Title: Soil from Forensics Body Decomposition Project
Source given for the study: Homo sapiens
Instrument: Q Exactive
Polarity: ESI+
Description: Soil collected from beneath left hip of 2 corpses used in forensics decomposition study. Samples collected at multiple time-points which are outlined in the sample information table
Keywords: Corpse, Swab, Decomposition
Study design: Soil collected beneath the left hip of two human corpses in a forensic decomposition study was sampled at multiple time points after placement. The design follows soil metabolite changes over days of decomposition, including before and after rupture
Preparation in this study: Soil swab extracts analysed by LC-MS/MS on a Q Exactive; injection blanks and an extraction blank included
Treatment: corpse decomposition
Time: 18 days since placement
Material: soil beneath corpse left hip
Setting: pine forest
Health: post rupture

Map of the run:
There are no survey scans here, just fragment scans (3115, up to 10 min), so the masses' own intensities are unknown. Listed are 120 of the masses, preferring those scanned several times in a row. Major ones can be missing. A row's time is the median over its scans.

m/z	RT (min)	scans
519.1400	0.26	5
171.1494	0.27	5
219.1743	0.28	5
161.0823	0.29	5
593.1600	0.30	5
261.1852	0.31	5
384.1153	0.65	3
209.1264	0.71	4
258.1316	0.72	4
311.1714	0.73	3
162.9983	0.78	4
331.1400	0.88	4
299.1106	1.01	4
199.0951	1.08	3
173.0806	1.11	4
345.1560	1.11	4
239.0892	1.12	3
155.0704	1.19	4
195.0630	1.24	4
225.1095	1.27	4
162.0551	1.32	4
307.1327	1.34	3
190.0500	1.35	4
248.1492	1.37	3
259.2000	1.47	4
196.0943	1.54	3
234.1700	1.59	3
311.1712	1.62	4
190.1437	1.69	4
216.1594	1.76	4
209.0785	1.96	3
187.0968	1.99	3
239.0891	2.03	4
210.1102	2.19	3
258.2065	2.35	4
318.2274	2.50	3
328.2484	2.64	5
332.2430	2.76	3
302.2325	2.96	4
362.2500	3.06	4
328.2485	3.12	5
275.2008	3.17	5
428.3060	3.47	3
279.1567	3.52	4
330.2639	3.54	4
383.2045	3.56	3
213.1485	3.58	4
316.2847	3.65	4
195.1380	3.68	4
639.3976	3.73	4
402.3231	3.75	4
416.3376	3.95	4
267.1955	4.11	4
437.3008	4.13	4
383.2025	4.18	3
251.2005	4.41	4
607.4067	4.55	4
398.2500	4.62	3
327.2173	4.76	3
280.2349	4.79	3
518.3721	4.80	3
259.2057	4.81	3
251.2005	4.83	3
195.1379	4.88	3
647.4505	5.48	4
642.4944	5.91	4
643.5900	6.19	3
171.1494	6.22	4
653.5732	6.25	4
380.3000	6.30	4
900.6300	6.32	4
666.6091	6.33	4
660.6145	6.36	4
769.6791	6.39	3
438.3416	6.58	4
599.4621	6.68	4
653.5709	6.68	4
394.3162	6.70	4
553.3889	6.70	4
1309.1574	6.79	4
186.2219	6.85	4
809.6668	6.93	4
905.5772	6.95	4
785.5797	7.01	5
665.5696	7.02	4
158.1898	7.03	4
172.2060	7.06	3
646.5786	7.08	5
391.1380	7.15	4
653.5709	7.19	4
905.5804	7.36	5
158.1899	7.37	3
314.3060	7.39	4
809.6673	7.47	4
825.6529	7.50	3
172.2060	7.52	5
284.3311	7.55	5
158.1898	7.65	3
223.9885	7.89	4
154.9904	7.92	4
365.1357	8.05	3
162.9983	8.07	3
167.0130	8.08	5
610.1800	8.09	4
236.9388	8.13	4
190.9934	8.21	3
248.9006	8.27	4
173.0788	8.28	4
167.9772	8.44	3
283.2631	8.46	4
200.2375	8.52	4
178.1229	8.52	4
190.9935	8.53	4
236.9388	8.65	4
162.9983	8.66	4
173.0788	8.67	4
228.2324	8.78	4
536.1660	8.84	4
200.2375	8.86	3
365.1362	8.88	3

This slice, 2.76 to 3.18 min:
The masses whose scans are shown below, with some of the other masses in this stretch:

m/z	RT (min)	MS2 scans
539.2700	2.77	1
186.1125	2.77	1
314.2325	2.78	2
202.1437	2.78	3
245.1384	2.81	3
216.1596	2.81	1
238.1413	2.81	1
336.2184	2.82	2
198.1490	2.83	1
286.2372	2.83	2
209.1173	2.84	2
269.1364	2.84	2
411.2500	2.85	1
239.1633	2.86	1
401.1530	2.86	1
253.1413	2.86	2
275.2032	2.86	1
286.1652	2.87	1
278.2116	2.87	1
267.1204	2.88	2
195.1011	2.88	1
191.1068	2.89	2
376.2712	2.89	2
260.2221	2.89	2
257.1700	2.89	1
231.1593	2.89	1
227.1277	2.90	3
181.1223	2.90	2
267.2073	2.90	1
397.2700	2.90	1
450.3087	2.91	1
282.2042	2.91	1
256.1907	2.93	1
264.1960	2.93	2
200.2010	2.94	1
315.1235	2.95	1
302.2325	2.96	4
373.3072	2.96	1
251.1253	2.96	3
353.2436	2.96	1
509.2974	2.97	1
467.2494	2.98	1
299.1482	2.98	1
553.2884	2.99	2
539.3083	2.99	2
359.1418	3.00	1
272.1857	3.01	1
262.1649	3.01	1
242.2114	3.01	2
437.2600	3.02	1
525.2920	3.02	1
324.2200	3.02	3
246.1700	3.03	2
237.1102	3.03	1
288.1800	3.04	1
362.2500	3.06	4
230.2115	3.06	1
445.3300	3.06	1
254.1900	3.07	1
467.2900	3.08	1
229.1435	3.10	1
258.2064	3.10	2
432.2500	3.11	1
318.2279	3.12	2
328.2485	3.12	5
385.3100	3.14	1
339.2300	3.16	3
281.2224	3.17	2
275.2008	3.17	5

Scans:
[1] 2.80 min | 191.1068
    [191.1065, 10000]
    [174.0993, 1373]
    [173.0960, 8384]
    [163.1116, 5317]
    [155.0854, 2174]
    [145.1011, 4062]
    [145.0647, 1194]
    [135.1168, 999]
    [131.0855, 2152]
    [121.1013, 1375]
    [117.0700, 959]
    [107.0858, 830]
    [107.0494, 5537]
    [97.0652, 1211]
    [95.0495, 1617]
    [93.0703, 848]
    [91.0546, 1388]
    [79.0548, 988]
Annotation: The ion is C12H15O2+.
Assigned peaks: 79.0548: C6H7+; 91.0546: C7H7+; 93.0703: C7H9+; 95.0495: C6H7O+; 97.0652: C6H9O+; 107.0494: C7H7O+; 107.0858: C8H11+; 117.0700: C9H9+; 131.0855: C10H11+; 145.0647: C10H9O+; 145.1011: C11H13+; 155.0854: C12H11+; 163.1116: C11H15O+; 173.0960: C12H13O+; 191.1065: C12H15O2+ (precursor)

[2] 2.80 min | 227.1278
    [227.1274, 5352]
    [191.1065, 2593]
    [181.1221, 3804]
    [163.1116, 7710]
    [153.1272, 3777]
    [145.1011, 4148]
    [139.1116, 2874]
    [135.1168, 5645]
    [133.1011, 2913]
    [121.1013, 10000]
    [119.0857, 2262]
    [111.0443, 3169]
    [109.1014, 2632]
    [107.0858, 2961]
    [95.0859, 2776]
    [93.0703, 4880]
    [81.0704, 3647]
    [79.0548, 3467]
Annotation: The ion is C12H19O4+.
Assigned peaks: 79.0548: C6H7+; 81.0704: C6H9+; 93.0703: C7H9+; 95.0859: C7H11+; 107.0858: C8H11+; 109.1014: C8H13+; 111.0443: C6H7O2+; 119.0857: C9H11+; 139.1116: C9H15O+; 145.1011: C11H13+; 153.1272: C10H17O+; 163.1116: C11H15O+; 181.1221: C11H17O2+; 191.1065: C12H15O2+; 227.1274: C12H19O4+ (precursor)

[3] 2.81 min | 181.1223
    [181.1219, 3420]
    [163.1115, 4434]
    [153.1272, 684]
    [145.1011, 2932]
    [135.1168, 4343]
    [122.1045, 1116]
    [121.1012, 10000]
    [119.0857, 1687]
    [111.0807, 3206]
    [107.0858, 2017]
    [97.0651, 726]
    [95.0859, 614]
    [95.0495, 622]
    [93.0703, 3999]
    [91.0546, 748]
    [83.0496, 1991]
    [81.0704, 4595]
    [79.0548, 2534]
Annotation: The ion is C11H17O2+.
Assigned peaks: 79.0548: C6H7+; 81.0704: C6H9+; 83.0496: C5H7O+; 91.0546: C7H7+; 93.0703: C7H9+; 95.0495: C6H7O+; 95.0859: C7H11+; 97.0651: C6H9O+; 107.0858: C8H11+; 111.0807: C7H11O+; 119.0857: C9H11+; 145.1011: C11H13+; 153.1272: C10H17O+; 163.1115: C11H15O+; 181.1219: C11H17O2+ (precursor)

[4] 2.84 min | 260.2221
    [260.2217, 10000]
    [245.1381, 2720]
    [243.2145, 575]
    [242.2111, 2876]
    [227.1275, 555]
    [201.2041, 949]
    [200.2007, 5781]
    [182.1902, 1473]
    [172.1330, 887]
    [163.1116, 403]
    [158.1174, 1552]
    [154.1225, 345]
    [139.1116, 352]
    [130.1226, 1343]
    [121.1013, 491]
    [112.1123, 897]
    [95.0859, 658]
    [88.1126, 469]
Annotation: Ion C14H30NO3+, likely [M+H]+ of C14H29NO3; structure open.
Assigned peaks: 88.1126: C5H14N+; 95.0859: C7H11+; 112.1123: C7H14N+; 130.1226: C7H16NO+; 139.1116: C9H15O+; 158.1174: C8H16NO2+; 172.1330: C9H18NO2+; 182.1902: C12H24N+; 200.2007: C12H26NO+; 242.2111: C14H28NO2+; 260.2217: C14H30NO3+ (precursor)

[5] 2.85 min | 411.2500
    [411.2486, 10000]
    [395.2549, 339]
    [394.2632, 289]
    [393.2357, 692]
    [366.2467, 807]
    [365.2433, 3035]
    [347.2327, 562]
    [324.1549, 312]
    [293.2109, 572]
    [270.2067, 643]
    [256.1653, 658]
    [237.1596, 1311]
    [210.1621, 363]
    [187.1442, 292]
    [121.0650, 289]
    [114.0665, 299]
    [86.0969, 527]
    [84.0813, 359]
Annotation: Candidate ion formulas, none certain: C21H35N2O6+ 0.63. The first would be C21H34N2O6 as [M+H]+. Under C21H35N2O6+: fragments: 365.2433 C20H33N2O4+, 347.2327 C20H31N2O3+, 293.2109 C18H29O3+, 270.2067 C15H28NO3+, 237.1596 C13H21N2O2+, 187.1442 C9H19N2O2+, 121.0650 C8H9O+, 86.0969 C5H12N+, 84.0813 C5H10N+. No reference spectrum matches.

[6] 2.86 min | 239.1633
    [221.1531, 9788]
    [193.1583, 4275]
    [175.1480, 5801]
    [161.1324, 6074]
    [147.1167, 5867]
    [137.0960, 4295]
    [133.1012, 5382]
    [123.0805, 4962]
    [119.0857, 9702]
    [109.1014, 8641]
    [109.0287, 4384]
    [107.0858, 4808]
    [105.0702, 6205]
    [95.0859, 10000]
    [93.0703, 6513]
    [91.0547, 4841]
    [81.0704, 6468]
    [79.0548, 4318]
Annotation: The ion is C14H23O3+.
Assigned peaks: 79.0548: C6H7+; 81.0704: C6H9+; 91.0547: C7H7+; 93.0703: C7H9+; 95.0859: C7H11+; 105.0702: C8H9+; 107.0858: C8H11+; 109.0287: C6H5O2+; 109.1014: C8H13+; 119.0857: C9H11+; 123.0805: C8H11O+; 137.0960: C9H13O+; 147.1167: C11H15+; 161.1324: C12H17+; 175.1480: C13H19+; 193.1583: C13H21O+; 221.1531: C14H21O2+

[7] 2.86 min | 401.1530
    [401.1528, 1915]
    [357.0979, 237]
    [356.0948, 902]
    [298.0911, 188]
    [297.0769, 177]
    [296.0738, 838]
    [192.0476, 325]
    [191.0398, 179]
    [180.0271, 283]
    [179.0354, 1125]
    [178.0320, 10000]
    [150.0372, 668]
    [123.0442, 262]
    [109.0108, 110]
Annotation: [M+H]+ of C21H24N2O4S; best candidate, uncertain: CC(=O)OC1C(=O)N(CCN(C)C)c2ccccc2SC1c1ccc(O)cc1. Likely class: Benzothiazepines.
Structure candidates for C21H24N2O4S [M+H]+, most likely first: CC(=O)OC1C(=O)N(CCN(C)C)c2ccccc2SC1c1ccc(O)cc1 (56%); N-Desmethyl Diltiazem, CNCCN1C(=O)C(OC(C)=O)C(c2ccc(OC)cc2)Sc2ccccc21 (13%); none of these (31%)
Assigned peaks: 150.0372: C8H8NS+; 178.0320: C9H8NOS+; 296.0738: C17H14NO2S+; 356.0948: C19H18NO4S+; 401.1528: C21H25N2O4S+ (precursor)

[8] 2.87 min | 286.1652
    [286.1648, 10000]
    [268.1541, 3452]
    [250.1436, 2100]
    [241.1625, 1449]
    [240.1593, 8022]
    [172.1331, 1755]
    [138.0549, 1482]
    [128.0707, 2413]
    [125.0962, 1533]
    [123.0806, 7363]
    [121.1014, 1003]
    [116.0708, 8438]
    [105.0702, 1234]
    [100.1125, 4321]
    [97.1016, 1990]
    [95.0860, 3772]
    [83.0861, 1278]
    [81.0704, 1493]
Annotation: Ion C14H24NO5+, likely [M+H]+ of C14H23NO5; structure open.
Assigned peaks: 81.0704: C6H9+; 83.0861: C6H11+; 95.0860: C7H11+; 97.1016: C7H13+; 100.1125: C6H14N+; 105.0702: C8H9+; 116.0708: C5H10NO2+; 123.0806: C8H11O+; 128.0707: C6H10NO2+; 138.0549: C7H8NO2+; 172.1331: C9H18NO2+; 240.1593: C13H22NO3+; 250.1436: C14H20NO3+; 268.1541: C14H22NO4+; 286.1648: C14H24NO5+ (precursor)

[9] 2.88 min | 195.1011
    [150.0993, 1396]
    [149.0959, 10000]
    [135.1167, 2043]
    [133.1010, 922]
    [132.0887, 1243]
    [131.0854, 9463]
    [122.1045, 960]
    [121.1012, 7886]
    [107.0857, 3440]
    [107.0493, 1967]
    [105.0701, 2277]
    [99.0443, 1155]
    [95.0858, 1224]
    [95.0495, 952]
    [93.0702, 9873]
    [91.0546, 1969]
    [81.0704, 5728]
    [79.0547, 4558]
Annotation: The ion is C11H15O3+.
Assigned peaks: 79.0547: C6H7+; 81.0704: C6H9+; 91.0546: C7H7+; 93.0702: C7H9+; 95.0495: C6H7O+; 95.0858: C7H11+; 99.0443: C5H7O2+; 105.0701: C8H9+; 107.0493: C7H7O+; 107.0857: C8H11+; 131.0854: C10H11+; 149.0959: C10H13O+

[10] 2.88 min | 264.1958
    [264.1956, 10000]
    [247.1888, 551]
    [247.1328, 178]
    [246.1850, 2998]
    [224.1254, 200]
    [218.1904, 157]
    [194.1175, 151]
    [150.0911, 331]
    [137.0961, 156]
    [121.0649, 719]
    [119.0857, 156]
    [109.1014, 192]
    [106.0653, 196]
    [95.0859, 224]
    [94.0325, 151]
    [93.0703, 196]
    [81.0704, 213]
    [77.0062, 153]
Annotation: The ion is C16H26NO2+.
Assigned peaks: 81.0704: C6H9+; 93.0703: C7H9+; 95.0859: C7H11+; 106.0653: C7H8N+; 109.1014: C8H13+; 119.0857: C9H11+; 121.0649: C8H9O+; 137.0961: C9H13O+; 150.0911: C9H12NO+; 194.1175: C11H16NO2+; 218.1904: C15H24N+; 246.1850: C16H24NO+; 264.1956: C16H26NO2+ (precursor)

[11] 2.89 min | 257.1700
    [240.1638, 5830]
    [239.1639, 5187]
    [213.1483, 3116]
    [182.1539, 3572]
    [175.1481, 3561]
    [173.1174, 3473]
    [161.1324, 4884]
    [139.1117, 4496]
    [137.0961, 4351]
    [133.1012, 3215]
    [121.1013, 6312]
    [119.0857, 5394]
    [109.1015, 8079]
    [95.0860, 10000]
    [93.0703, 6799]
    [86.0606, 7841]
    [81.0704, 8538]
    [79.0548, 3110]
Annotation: Low-mass fragments fit 139.1117 C9H15O+, 137.0961 C9H13O+, 109.1015 C8H13+, 95.0860 C7H11+, 93.0703 C7H9+, 86.0606 C4H8NO+, 81.0704 C6H9+, 79.0548 C6H7+. No formula scored well. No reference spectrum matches.

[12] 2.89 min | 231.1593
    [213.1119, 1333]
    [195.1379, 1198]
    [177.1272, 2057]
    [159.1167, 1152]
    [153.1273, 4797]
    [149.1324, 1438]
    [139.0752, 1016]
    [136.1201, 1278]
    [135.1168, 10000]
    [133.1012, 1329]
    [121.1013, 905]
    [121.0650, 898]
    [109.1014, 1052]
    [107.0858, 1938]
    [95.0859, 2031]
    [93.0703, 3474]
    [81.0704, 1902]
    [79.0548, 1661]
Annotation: Ion C12H23O4+, likely [M+H]+ of C12H22O4; structure open.
Assigned peaks: 79.0548: C6H7+; 81.0704: C6H9+; 93.0703: C7H9+; 95.0859: C7H11+; 107.0858: C8H11+; 109.1014: C8H13+; 121.0650: C8H9O+; 149.1324: C11H17+; 153.1273: C10H17O+; 159.1167: C12H15+; 177.1272: C12H17O+; 195.1379: C12H19O2+

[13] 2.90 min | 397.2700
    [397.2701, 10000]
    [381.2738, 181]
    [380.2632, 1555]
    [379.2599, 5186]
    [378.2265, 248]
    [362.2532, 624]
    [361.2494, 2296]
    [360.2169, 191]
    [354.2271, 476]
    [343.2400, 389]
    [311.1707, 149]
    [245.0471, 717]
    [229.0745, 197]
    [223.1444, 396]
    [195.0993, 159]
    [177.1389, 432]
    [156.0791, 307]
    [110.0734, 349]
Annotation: The ion is C21H37N2O5+.
Assigned peaks: 177.1389: C11H17N2+; 223.1444: C12H19N2O2+; 343.2400: C21H31N2O2+; 354.2271: C19H32NO5+; 361.2494: C21H33N2O3+; 379.2599: C21H35N2O4+; 397.2701: C21H37N2O5+ (precursor)

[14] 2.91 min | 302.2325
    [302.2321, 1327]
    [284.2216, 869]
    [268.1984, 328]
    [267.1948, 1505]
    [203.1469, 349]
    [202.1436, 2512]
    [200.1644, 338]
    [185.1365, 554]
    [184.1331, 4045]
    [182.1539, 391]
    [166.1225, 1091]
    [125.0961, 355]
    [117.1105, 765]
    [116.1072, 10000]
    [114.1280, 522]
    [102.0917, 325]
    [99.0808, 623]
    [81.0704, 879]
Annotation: The ion is C16H32NO4+.
Assigned peaks: 81.0704: C6H9+; 99.0808: C6H11O+; 114.1280: C7H16N+; 116.1072: C6H14NO+; 166.1225: C10H16NO+; 184.1331: C10H18NO2+; 202.1436: C10H20NO3+; 284.2216: C16H30NO3+; 302.2321: C16H32NO4+ (precursor)

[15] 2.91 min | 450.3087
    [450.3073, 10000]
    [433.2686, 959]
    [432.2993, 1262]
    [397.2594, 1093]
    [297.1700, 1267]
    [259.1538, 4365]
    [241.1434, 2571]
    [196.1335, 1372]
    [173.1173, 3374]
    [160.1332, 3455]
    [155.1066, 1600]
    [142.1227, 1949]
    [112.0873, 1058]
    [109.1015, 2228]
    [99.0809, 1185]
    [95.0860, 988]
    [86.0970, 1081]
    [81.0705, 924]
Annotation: Losses from the precursor: H2O to 432.2993. Low-mass fragments fit 160.1332 C8H18NO2+, 155.1066 C9H15O2+, 142.1227 C8H16NO+, 112.0873 C5H10N3+, 109.1015 C8H13+, 99.0809 C6H11O+, 95.0860 C7H11+, 86.0970 C5H12N+, 81.0705 C6H9+. Often a marker: 86.0970 (leucine or isoleucine immonium); isomers are possible. Candidate ion formulas, none certain: C23H40N5O4+ 0.32. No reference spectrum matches.

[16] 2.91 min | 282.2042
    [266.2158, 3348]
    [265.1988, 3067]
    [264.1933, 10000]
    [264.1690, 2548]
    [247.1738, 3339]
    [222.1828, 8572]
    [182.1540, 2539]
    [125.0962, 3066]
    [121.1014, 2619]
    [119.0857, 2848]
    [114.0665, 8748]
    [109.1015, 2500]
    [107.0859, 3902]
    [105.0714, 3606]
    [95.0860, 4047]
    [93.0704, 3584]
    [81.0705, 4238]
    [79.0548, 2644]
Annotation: Comes out with scan 4, and the two masses fit one molecule, C14H29NO3, as [M+H]+ there and [M+Na]+ here. Going by this scan only: Losses from the precursor: H2O to 264.1933, C2H4O2 to 222.1828. Low-mass fragments fit 81.0705 C6H9+, 79.0548 C6H7+. No formula scored well. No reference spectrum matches.

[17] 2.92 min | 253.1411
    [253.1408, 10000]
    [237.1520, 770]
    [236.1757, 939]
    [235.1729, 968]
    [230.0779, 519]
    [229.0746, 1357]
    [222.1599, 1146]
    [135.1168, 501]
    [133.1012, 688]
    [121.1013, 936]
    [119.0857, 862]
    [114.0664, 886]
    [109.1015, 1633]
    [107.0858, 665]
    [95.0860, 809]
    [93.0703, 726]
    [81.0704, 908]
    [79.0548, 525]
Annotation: Appears at about the same time as scan 12, and together they fit one molecule, C12H22O4, as [M+H]+ there and [M+Na]+ here. That would make the ion C12H22NaO4+.
Assigned peaks: 79.0548: C6H7+; 81.0704: C6H9+; 93.0703: C7H9+; 95.0860: C7H11+; 107.0858: C8H11+; 109.1015: C8H13+; 119.0857: C9H11+; 253.1408: C12H22NaO4+ (precursor)

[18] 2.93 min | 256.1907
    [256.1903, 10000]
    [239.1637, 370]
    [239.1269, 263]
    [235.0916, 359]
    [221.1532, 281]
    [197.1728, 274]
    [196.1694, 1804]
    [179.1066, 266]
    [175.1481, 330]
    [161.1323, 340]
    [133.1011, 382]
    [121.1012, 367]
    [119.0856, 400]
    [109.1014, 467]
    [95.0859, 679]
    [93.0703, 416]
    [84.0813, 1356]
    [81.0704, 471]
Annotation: The ion is C14H26NO3+.
Assigned peaks: 81.0704: C6H9+; 84.0813: C5H10N+; 93.0703: C7H9+; 95.0859: C7H11+; 109.1014: C8H13+; 119.0856: C9H11+; 161.1323: C12H17+; 175.1481: C13H19+; 179.1066: C11H15O2+; 196.1694: C12H22NO+; 221.1532: C14H21O2+; 239.1637: C14H23O3+; 256.1903: C14H26NO3+ (precursor)

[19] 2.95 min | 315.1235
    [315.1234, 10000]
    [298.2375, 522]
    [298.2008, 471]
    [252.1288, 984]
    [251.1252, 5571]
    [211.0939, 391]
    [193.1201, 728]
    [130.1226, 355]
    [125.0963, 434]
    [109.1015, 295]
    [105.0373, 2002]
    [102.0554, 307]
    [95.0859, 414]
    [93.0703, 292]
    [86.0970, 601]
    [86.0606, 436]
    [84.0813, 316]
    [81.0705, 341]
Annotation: Low-mass fragments fit 130.1226 C7H16NO+, 109.1015 C8H13+, 102.0554 C4H8NO2+, 95.0859 C7H11+, 93.0703 C7H9+, 86.0970 C5H12N+, 86.0606 C4H8NO+, 84.0813 C5H10N+, 81.0705 C6H9+. No formula scored well. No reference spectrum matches.

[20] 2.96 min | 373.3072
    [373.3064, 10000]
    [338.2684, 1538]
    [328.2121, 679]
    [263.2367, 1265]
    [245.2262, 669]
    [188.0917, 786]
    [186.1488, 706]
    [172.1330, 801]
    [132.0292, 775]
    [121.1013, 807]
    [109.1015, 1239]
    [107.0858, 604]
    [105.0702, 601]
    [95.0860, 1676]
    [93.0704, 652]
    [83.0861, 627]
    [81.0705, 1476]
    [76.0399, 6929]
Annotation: Low-mass fragments fit 109.1015 C8H13+, 107.0858 C8H11+, 105.0702 C8H9+, 95.0860 C7H11+, 93.0704 C7H9+, 83.0861 C6H11+, 81.0705 C6H9+, 76.0399 C2H6NO2+. Candidate ion formulas, none certain: C20H41N2O4+ 0.21. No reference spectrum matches. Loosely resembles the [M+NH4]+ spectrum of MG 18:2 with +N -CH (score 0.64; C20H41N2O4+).

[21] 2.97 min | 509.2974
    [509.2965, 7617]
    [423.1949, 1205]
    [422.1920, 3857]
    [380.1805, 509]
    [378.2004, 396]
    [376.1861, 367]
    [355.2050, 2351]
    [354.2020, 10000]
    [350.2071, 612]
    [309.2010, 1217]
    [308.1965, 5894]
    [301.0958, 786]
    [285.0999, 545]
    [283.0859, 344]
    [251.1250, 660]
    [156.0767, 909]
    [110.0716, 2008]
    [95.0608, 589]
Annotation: Low-mass fragments fit 156.0767 C6H10N3O2+, 110.0716 C5H8N3+, 95.0608 C5H7N2+. Often a marker: 110.0716 (histidine immonium); isomers are possible. No formula scored well. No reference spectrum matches.

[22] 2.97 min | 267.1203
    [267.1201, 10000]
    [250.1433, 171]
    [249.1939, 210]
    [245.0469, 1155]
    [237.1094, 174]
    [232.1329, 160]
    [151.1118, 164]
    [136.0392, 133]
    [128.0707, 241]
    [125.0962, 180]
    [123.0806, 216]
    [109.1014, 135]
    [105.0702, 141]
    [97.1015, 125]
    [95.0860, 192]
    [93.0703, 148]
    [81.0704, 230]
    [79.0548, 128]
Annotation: The ion is C12H20NaO5+. Another ion of the same compound would help confirm this.

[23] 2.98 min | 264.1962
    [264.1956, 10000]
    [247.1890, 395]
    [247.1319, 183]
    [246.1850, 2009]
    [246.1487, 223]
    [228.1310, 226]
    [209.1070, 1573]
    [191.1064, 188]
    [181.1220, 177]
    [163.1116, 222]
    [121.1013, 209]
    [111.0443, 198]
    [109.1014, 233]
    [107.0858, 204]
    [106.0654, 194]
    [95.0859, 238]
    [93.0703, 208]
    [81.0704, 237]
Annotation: The ion is C16H26NO2+.
Structure candidates for C16H25NO2 [M+H]+, most likely first: Fawcettimine, CC1CC2CC(=O)C3CCCN4CCCC23C4(O)C1 (9%); Annofoline, CC1CC23C4CCCN2CCCC3C(CC4O)C1=O (9%); 6alpha-Hydroxylycopodine, CC1CC2C(O)C(=O)C3CCCN4CCCC2C34C1 (5%); CC1CC2CC(=O)C3CCCN4CC(O)CC2C34C1 (3%); none of these (74%)
Assigned peaks: 81.0704: C6H9+; 93.0703: C7H9+; 95.0859: C7H11+; 106.0654: C7H8N+; 107.0858: C8H11+; 109.1014: C8H13+; 111.0443: C6H7O2+; 163.1116: C11H15O+; 181.1220: C11H17O2+; 191.1064: C12H15O2+; 246.1850: C16H24NO+; 264.1956: C16H26NO2+ (precursor)

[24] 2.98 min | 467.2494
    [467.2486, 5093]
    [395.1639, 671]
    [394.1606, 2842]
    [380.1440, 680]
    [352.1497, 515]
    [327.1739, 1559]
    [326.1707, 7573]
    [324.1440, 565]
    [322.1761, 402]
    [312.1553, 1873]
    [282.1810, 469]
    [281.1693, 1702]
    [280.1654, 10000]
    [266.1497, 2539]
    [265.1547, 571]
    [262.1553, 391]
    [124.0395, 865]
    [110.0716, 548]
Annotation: Low-mass fragments fit 124.0395 C6H6NO2+, 110.0716 C5H8N3+. No formula scored well. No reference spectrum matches.

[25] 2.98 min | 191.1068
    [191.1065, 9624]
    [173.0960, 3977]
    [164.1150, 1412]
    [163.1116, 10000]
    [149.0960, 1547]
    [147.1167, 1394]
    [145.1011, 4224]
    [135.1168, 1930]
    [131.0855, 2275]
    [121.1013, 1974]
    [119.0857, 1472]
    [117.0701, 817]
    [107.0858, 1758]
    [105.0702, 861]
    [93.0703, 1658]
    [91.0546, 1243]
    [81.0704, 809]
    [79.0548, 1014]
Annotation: The ion is C12H15O2+.
Assigned peaks: 79.0548: C6H7+; 81.0704: C6H9+; 91.0546: C7H7+; 93.0703: C7H9+; 105.0702: C8H9+; 107.0858: C8H11+; 117.0701: C9H9+; 119.0857: C9H11+; 131.0855: C10H11+; 145.1011: C11H13+; 147.1167: C11H15+; 149.0960: C10H13O+; 163.1116: C11H15O+; 173.0960: C12H13O+; 191.1065: C12H15O2+ (precursor)

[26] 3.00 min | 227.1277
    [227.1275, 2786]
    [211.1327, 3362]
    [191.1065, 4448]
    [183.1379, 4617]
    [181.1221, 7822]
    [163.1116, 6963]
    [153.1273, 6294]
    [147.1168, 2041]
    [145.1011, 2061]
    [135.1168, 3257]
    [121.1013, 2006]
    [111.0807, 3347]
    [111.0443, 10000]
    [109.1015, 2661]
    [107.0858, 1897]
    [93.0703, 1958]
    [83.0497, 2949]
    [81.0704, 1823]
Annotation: The ion is C12H19O4+. Possibly formed in the source.
Assigned peaks: 81.0704: C6H9+; 83.0497: C5H7O+; 93.0703: C7H9+; 107.0858: C8H11+; 109.1015: C8H13+; 111.0443: C6H7O2+; 111.0807: C7H11O+; 145.1011: C11H13+; 147.1168: C11H15+; 153.1273: C10H17O+; 163.1116: C11H15O+; 181.1221: C11H17O2+; 183.1379: C11H19O2+; 191.1065: C12H15O2+; 227.1275: C12H19O4+ (precursor)

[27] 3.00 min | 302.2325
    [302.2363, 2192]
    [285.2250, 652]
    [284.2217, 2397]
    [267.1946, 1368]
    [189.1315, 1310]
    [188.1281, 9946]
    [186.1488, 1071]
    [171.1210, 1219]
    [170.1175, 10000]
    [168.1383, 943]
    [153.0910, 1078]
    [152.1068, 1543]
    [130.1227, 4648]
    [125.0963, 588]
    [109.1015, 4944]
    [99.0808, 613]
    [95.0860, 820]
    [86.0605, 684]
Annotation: Ion C16H32NO4+, likely [M+H]+ of C16H31NO4; structure open.
Assigned peaks: 86.0605: C4H8NO+; 95.0860: C7H11+; 99.0808: C6H11O+; 109.1015: C8H13+; 130.1227: C7H16NO+; 152.1068: C9H14NO+; 153.0910: C9H13O2+; 168.1383: C10H18NO+; 170.1175: C9H16NO2+; 186.1488: C10H20NO2+; 188.1281: C9H18NO3+; 284.2217: C16H30NO3+; 302.2363: C16H32NO4+ (precursor)

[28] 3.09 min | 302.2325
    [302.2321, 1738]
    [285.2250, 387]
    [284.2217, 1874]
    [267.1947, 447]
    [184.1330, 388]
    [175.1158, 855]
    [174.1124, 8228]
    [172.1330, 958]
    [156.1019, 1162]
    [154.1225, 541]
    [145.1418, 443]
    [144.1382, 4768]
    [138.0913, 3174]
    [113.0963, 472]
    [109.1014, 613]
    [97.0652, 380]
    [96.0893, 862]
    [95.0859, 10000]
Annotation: Ion C16H32NO4+, likely [M+H]+ of C16H31NO4; structure open.
Assigned peaks: 95.0859: C7H11+; 109.1014: C8H13+; 113.0963: C7H13O+; 138.0913: C8H12NO+; 144.1382: C8H18NO+; 154.1225: C9H16NO+; 156.1019: C8H14NO2+; 172.1330: C9H18NO2+; 174.1124: C8H16NO3+; 284.2217: C16H30NO3+; 302.2321: C16H32NO4+ (precursor)

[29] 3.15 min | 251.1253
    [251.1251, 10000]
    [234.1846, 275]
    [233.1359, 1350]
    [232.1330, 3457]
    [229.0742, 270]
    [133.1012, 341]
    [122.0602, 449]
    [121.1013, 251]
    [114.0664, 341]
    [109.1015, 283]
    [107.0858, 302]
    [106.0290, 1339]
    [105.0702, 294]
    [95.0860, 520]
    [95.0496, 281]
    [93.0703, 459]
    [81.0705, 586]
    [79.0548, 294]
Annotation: The ion is C12H20NaO4+. Another ion of the same compound would help confirm this.

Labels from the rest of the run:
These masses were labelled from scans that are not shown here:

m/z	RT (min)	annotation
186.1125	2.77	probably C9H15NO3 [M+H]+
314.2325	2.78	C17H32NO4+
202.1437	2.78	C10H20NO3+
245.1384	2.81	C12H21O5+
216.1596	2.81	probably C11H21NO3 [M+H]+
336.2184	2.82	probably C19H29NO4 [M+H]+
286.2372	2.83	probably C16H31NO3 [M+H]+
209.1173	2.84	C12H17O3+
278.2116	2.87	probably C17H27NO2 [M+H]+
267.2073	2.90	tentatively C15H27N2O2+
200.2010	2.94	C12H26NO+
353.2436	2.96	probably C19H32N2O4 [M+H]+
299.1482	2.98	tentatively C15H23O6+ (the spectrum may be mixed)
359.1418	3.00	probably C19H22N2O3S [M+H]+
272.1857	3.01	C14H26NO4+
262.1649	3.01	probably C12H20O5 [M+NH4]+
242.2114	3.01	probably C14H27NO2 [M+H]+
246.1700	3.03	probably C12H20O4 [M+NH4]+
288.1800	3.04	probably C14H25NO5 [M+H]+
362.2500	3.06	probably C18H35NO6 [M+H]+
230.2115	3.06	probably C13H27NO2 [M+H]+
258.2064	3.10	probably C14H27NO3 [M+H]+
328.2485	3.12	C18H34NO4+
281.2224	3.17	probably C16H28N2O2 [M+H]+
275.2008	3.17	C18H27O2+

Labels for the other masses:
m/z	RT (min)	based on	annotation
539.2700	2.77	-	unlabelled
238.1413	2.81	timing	probably [M+Na]+ of the molecule that gives 216.1596 (C11H21NO3)
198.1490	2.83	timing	probably [M+H-H2O]+ of the molecule that gives 216.1596 (C11H21NO3)
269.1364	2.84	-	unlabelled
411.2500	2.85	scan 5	unlabelled
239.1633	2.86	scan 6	C14H23O3+
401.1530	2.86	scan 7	tentatively CC(=O)OC1C(=O)N(CCN(C)C)c2ccccc2SC1c1ccc(O)cc1, C21H24N2O4S [M+H]+
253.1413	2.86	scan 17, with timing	probably [M+Na]+ of the molecule that gives 231.1593 (C12H22O4)
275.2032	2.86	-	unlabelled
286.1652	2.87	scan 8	probably C14H23NO5 [M+H]+
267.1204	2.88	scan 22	probably C12H20NaO5+
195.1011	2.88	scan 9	C11H15O3+
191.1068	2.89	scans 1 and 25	C12H15O2+
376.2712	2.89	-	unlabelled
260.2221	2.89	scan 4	probably C14H29NO3 [M+H]+
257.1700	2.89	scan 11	unlabelled
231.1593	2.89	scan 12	probably C12H22O4 [M+H]+
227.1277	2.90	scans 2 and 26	C12H19O4+
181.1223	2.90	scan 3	C11H17O2+
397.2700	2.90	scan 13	C21H37N2O5+
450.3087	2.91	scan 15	unlabelled
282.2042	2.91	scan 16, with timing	probably [M+Na]+ of the molecule that gives 260.2221 (C14H29NO3)
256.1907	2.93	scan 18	C14H26NO3+
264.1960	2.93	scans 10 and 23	C16H26NO2+
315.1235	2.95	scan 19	unlabelled
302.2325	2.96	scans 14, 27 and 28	probably C16H31NO4 [M+H]+
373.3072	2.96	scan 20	unlabelled
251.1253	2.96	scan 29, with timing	probably [M+Na]+ of the molecule that gives 246.1700 (C12H20O4)
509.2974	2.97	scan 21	unlabelled
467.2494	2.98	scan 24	unlabelled
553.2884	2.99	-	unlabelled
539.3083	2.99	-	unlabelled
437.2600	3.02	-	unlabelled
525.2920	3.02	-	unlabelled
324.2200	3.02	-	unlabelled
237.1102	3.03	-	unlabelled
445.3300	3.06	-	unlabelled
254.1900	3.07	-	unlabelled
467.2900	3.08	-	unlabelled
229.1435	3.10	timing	probably [M+H]+ of the molecule that gives 246.1700 (C12H20O4)
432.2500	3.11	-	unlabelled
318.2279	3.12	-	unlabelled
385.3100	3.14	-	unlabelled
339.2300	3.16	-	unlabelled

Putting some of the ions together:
- At 2.81 min, 3 masses probably come from one molecule, C11H21NO3: 216.1596 [M+H]+, 238.1413 [M+Na]+ and 198.1490 [M+H-H2O]+.
- At 2.89 min, 2 masses probably come from one molecule, C14H29NO3: 260.2221 [M+H]+ and 282.2042 [M+Na]+.
- At 2.89 min, 2 masses probably come from one molecule, C12H22O4: 231.1593 [M+H]+ and 253.1413 [M+Na]+.
- At 3.03 min, 3 masses probably come from one molecule, C12H20O4: 246.1700 [M+NH4]+, 229.1435 [M+H]+ and 251.1253 [M+Na]+.